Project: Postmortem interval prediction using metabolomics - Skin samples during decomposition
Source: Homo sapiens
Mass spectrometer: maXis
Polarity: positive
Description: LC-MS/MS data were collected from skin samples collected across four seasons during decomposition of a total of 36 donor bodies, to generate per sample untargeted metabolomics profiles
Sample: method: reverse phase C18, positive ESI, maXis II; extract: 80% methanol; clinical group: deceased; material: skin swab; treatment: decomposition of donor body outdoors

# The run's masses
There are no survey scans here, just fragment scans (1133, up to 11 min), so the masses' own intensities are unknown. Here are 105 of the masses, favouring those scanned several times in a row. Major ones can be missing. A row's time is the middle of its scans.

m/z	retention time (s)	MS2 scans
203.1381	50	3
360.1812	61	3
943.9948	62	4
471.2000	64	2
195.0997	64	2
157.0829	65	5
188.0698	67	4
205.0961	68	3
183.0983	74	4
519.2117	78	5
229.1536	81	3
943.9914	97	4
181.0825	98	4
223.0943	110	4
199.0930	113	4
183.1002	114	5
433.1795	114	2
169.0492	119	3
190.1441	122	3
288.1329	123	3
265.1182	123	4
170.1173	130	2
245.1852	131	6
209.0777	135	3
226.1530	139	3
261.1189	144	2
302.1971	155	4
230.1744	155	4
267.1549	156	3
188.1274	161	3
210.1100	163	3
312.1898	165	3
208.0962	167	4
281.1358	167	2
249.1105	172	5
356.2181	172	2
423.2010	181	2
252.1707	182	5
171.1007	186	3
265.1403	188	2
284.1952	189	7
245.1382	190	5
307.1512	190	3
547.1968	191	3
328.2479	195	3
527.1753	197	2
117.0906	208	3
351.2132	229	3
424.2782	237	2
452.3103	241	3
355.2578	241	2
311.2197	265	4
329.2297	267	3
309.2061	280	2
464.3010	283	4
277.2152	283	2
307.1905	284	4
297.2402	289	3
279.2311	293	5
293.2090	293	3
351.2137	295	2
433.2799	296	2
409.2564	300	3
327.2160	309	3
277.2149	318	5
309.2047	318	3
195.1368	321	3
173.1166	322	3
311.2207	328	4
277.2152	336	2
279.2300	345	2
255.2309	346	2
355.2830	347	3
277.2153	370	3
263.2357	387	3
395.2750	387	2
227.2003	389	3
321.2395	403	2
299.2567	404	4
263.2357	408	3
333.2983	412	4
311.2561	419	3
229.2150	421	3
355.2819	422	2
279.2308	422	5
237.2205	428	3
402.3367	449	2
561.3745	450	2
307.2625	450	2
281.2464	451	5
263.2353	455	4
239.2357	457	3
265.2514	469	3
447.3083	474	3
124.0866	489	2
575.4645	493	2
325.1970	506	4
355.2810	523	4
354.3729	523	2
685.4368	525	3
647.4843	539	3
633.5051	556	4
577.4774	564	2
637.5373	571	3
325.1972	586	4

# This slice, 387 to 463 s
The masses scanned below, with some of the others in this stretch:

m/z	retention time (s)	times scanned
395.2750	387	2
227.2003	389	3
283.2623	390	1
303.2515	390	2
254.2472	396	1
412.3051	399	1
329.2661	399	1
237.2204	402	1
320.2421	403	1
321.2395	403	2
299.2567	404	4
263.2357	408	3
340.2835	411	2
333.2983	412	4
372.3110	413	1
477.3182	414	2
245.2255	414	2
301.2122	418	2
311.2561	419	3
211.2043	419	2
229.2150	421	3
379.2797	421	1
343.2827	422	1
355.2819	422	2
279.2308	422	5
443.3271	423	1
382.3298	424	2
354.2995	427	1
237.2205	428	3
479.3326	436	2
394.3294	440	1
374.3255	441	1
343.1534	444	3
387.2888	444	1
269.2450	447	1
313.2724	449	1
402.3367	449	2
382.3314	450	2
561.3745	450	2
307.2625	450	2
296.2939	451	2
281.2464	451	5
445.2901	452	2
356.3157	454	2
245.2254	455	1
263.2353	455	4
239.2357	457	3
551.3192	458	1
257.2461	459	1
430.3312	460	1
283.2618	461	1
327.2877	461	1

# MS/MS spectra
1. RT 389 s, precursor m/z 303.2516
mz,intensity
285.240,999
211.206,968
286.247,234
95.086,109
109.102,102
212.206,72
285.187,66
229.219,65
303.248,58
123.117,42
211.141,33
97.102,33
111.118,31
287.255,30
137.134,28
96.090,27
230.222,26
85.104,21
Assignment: [M+H]+ of MG 14:0, C17H34O4; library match, given at the level the spectrum supports. Class: monoacylglycerol.
Annotated peaks:
- 95.086 = C7H11+
- 97.102 = C7H13+
- 109.102 = C8H13+
- 111.118 = C8H15+ (loss of C9H20O4)
- 123.117 = C9H15+
- 137.134 = C10H17+
- 211.206 = C14H27O+ (loss of C3H8O3)
- 285.240 = C17H33O3+ (loss of H2O)

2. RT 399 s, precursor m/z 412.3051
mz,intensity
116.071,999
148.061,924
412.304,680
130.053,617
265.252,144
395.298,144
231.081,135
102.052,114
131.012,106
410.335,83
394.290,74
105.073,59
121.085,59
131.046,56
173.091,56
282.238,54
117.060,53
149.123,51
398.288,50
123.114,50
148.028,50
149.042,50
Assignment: C23H42NO5+; most likely C23H41NO5 as [M+H]+. No structure assigned. Class: Carboxylic acids and derivatives.
Annotated peaks:
- 116.071 = C5H10NO2+
- 121.085 = C5H13O3+
- 148.061 = C5H10NO4+
- 265.252 = C18H33O+ (loss of C5H9NO4)
- 398.288 = C22H40NO5+ (loss of CH2)
- 412.304 = C23H42NO5+ (precursor)

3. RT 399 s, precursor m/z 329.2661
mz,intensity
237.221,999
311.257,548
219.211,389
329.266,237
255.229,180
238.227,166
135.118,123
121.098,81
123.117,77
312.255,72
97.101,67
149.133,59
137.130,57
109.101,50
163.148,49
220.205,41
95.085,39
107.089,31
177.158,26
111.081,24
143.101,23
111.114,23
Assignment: Likely the lipid MG 16:1 (C19H36O4, [M+H]+).
Annotated peaks:
- 97.101 = C7H13+
- 109.101 = C8H13+
- 123.117 = C9H15+
- 135.118 = C10H15+
- 149.133 = C11H17+
- 163.148 = C12H19+
- 219.211 = C16H27+
- 237.221 = C16H29O+ (loss of C3H8O3)
- 311.257 = C19H35O3+ (loss of H2O)
- 329.266 = C19H37O4+ (precursor)

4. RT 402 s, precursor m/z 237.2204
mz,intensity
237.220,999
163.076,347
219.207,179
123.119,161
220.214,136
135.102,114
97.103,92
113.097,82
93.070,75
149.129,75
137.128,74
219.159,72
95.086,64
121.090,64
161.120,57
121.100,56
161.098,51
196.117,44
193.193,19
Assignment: Tentative composition C16H29O+. Another ion of the same compound would help confirm this.

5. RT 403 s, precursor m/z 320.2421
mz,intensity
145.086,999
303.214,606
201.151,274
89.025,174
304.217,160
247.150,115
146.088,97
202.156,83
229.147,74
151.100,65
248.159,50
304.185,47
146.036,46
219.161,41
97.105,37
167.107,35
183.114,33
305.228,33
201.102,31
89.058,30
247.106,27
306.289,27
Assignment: Composition C16H34NO5+; not identified further.
Annotated peaks:
- 89.025 = C3H5O3+
- 145.086 = C7H13O3+ (loss of C9H21NO2)
- 219.161 = C11H23O4+ (loss of C5H11NO)
- 303.214 = C16H31O5+ (loss of NH3)

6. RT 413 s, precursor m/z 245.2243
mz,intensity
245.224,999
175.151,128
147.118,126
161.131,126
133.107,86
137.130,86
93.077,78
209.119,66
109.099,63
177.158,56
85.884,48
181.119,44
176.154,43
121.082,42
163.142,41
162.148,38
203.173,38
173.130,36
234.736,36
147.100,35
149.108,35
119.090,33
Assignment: No confident formula. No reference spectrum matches.

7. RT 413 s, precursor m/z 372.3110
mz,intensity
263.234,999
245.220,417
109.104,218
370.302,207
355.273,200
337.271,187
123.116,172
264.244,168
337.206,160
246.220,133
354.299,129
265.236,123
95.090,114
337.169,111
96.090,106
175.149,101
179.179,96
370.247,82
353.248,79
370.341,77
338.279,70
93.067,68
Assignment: Composition C21H42NO4+; not identified further. Much of the strong signal is not assigned to this ion.

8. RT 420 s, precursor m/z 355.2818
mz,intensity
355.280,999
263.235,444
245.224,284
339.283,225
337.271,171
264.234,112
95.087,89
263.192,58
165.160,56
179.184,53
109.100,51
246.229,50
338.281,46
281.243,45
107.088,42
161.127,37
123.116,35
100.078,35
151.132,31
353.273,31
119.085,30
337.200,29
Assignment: Composition C21H39O4+; not identified further.
Annotated peaks:
- 95.087 = C7H11+
- 109.100 = C8H13+
- 119.085 = C9H11+
- 123.116 = C9H15+
- 245.224 = C18H29+
- 263.235 = C18H31O+ (loss of C3H8O3)
- 337.271 = C21H37O3+ (loss of H2O)
- 355.280 = C21H39O4+ (precursor)

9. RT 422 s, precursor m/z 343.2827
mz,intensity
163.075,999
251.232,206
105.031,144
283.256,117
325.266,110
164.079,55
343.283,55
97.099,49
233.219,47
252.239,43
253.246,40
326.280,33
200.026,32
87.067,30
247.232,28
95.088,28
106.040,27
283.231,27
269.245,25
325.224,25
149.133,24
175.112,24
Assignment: Candidate ion formulas, none certain: C20H39O4+ 0.23. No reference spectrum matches.

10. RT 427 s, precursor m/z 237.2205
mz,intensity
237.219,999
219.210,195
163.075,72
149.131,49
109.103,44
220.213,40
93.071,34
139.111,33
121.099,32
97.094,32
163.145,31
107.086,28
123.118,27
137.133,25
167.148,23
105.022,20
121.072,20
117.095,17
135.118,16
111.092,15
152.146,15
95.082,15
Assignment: Composition C16H29O+; not identified further.
Chance of each structure for C16H28O [M+H]+:
- Ambroxide, CC1(C)CCCC2(C)C1CCC1(C)OCCC12: 21%
- something else: 79%
Annotated peaks:
- 93.071 = C7H9+ (loss of C9H20O)
- 107.086 = C8H11+ (loss of C8H18O)
- 123.118 = C9H15+ (loss of C7H14O)
- 135.118 = C10H15+ (loss of C6H14O)
- 137.133 = C10H17+ (loss of C6H12O)
- 139.111 = C9H15O+ (loss of C7H14)
- 149.131 = C11H17+ (loss of C5H12O)
- 219.210 = C16H27+ (loss of H2O)
- 237.219 = C16H29O+ (precursor)

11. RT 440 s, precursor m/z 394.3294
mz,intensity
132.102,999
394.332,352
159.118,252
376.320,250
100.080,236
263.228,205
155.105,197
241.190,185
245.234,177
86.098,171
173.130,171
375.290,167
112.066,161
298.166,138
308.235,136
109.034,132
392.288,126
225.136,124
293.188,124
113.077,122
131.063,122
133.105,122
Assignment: Tentatively the lipid FA 18:2 amide of leucine (C24H43NO3, [M+H]+).

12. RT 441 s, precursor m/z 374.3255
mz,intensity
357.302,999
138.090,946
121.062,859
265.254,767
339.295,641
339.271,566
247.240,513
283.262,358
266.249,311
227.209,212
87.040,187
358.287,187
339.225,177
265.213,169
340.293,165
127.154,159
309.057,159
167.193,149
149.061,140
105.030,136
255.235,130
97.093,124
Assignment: Tentative composition C21H44NO4+. Much of the strong signal is not assigned to this ion.

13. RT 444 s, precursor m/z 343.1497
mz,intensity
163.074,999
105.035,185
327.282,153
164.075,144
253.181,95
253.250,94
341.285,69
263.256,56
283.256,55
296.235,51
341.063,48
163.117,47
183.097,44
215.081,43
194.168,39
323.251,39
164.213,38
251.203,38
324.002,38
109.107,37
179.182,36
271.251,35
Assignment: [M+H]+ of C20H22O5; best candidate, uncertain: Di(propylene glycol) dibenzoate, CC(COCC(C)OC(=O)c1ccccc1)OC(=O)c1ccccc1.
Chance of each structure for C20H22O5 [M+H]+:
- Di(propylene glycol) dibenzoate, CC(COCC(C)OC(=O)c1ccccc1)OC(=O)c1ccccc1: 52%
- something else: 48%
Annotated peaks:
- 105.035 = C7H5O+
- 163.074 = C10H11O2+ (loss of C10H12O3)

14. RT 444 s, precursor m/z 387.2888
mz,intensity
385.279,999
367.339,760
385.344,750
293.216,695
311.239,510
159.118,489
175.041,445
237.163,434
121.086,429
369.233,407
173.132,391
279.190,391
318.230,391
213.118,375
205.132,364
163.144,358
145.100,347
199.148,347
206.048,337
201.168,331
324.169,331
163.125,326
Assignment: Low-mass fragments fit 121.086 C5H13O3+. No confident formula. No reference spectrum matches.

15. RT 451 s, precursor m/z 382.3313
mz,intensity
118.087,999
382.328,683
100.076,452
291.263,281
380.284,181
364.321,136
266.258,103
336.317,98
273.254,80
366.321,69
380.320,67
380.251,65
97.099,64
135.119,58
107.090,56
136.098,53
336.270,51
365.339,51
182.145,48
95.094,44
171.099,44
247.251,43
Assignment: C23H44NO3+; most likely C23H43NO3 as [M+H]+. No structure assigned. Class: Carboxylic acids and derivatives.
Annotated peaks:
- 100.076 = C5H10NO+
- 118.087 = C5H12NO2+
- 136.098 = C5H14NO3+
- 364.321 = C23H42NO2+ (loss of H2O)
- 382.328 = C23H44NO3+ (precursor)

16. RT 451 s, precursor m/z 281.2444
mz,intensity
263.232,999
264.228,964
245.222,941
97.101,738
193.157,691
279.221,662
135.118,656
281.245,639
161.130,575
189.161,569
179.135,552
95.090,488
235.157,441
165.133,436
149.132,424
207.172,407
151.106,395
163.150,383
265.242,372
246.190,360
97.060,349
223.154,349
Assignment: Composition C18H33O2+; not identified further. A better scan would help confirm this. Much of the strong signal is not assigned to this ion.

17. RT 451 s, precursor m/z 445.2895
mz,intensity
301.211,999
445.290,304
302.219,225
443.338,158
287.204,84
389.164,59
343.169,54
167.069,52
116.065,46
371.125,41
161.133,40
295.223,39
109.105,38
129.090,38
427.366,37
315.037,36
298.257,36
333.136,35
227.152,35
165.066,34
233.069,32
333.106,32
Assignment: Candidate ion formulas, none certain: C22H41N2O7+ 0.10. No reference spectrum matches.

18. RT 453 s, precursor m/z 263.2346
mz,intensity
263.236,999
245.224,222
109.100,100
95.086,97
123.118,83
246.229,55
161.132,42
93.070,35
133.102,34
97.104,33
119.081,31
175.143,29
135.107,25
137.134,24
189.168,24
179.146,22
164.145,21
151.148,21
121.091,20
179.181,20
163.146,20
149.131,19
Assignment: Composition C18H31O+; not identified further. Class: Fatty Acyls.
Annotated peaks:
- 93.070 = C7H9+ (loss of C11H22O)
- 95.086 = C7H11+ (loss of C11H20O)
- 109.100 = C8H13+ (loss of C10H18O)
- 123.118 = C9H15+ (loss of C9H16O)
- 133.102 = C10H13+ (loss of C8H18O)
- 137.134 = C10H17+ (loss of C8H14O)
- 149.131 = C11H17+ (loss of C7H14O)
- 151.148 = C11H19+ (loss of C7H12O)
- 161.132 = C12H17+ (loss of C6H14O)
- 179.181 = C13H23+ (loss of C5H8O)
- 245.224 = C18H29+ (loss of H2O)
- 263.236 = C18H31O+ (precursor)

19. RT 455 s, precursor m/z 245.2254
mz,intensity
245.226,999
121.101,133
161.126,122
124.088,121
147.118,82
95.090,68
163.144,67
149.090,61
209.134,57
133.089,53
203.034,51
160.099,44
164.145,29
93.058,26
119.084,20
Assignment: Composition C18H29+; not identified further. Another ion of the same compound would help confirm this.

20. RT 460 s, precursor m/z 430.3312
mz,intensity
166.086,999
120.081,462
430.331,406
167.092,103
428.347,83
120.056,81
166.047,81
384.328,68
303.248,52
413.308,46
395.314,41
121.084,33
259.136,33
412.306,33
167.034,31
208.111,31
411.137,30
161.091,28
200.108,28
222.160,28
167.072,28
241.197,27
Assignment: C27H44NO3+; most likely C27H43NO3 as [M+H]+. No structure assigned. Class: Carboxylic acids and derivatives.
Annotated peaks:
- 120.081 = C8H10N+
- 166.086 = C9H12NO2+
- 384.328 = C26H42NO+ (loss of CH2O2)
- 413.308 = C27H41O3+ (loss of NH3)
- 430.331 = C27H44NO3+ (precursor)

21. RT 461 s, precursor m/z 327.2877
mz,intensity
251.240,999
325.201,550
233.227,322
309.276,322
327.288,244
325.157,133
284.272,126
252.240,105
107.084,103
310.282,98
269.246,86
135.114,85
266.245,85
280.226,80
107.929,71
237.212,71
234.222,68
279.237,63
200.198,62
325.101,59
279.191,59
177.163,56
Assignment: Tentative composition C20H39O3+. Much of the strong signal is not assigned to this ion.

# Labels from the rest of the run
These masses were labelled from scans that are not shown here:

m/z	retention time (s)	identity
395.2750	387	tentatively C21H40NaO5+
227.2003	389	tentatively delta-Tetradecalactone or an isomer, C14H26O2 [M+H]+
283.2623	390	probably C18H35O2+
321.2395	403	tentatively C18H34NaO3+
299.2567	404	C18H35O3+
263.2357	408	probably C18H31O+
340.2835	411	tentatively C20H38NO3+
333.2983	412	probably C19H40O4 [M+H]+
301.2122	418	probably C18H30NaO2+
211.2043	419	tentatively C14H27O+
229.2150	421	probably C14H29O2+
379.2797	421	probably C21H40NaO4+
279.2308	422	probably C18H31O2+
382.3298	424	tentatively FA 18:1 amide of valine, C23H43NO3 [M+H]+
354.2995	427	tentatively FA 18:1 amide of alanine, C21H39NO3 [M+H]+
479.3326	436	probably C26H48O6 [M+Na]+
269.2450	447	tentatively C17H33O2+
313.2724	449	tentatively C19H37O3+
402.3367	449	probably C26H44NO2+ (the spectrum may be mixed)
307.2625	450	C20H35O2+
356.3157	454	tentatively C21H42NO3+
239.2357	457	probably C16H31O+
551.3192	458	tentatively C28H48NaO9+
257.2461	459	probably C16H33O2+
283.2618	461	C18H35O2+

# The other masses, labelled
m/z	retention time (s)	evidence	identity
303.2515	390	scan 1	putatively MG 14:0, C17H34O4 [M+H]+
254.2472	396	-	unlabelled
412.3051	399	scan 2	probably C23H41NO5 [M+H]+
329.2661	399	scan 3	likely MG 16:1, C19H36O4 [M+H]+
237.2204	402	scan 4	tentatively C16H29O+
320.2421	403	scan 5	C16H34NO5+
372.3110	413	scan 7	probably C21H42NO4+ (the spectrum may be mixed)
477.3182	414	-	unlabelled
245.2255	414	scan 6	unlabelled
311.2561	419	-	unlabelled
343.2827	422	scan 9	unlabelled
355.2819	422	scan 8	C21H39O4+
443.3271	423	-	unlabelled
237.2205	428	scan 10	C16H29O+
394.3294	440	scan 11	tentatively FA 18:2 amide of leucine, C24H43NO3 [M+H]+
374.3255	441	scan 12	tentatively C21H44NO4+ (the spectrum may be mixed)
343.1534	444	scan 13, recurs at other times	tentatively Di(propylene glycol) dibenzoate, C20H22O5 [M+H]+, usually a lab contaminant (perhaps background, or a peak's tail)
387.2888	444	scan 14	unlabelled
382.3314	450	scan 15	probably C23H43NO3 [M+H]+
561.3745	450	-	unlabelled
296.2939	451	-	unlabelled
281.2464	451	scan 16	probably C18H33O2+ (the spectrum may be mixed)
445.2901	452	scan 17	unlabelled
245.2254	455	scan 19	probably C18H29+
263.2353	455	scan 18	C18H31O+
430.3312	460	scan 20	probably C27H43NO3 [M+H]+
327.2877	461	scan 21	tentatively C20H39O3+ (the spectrum may be mixed)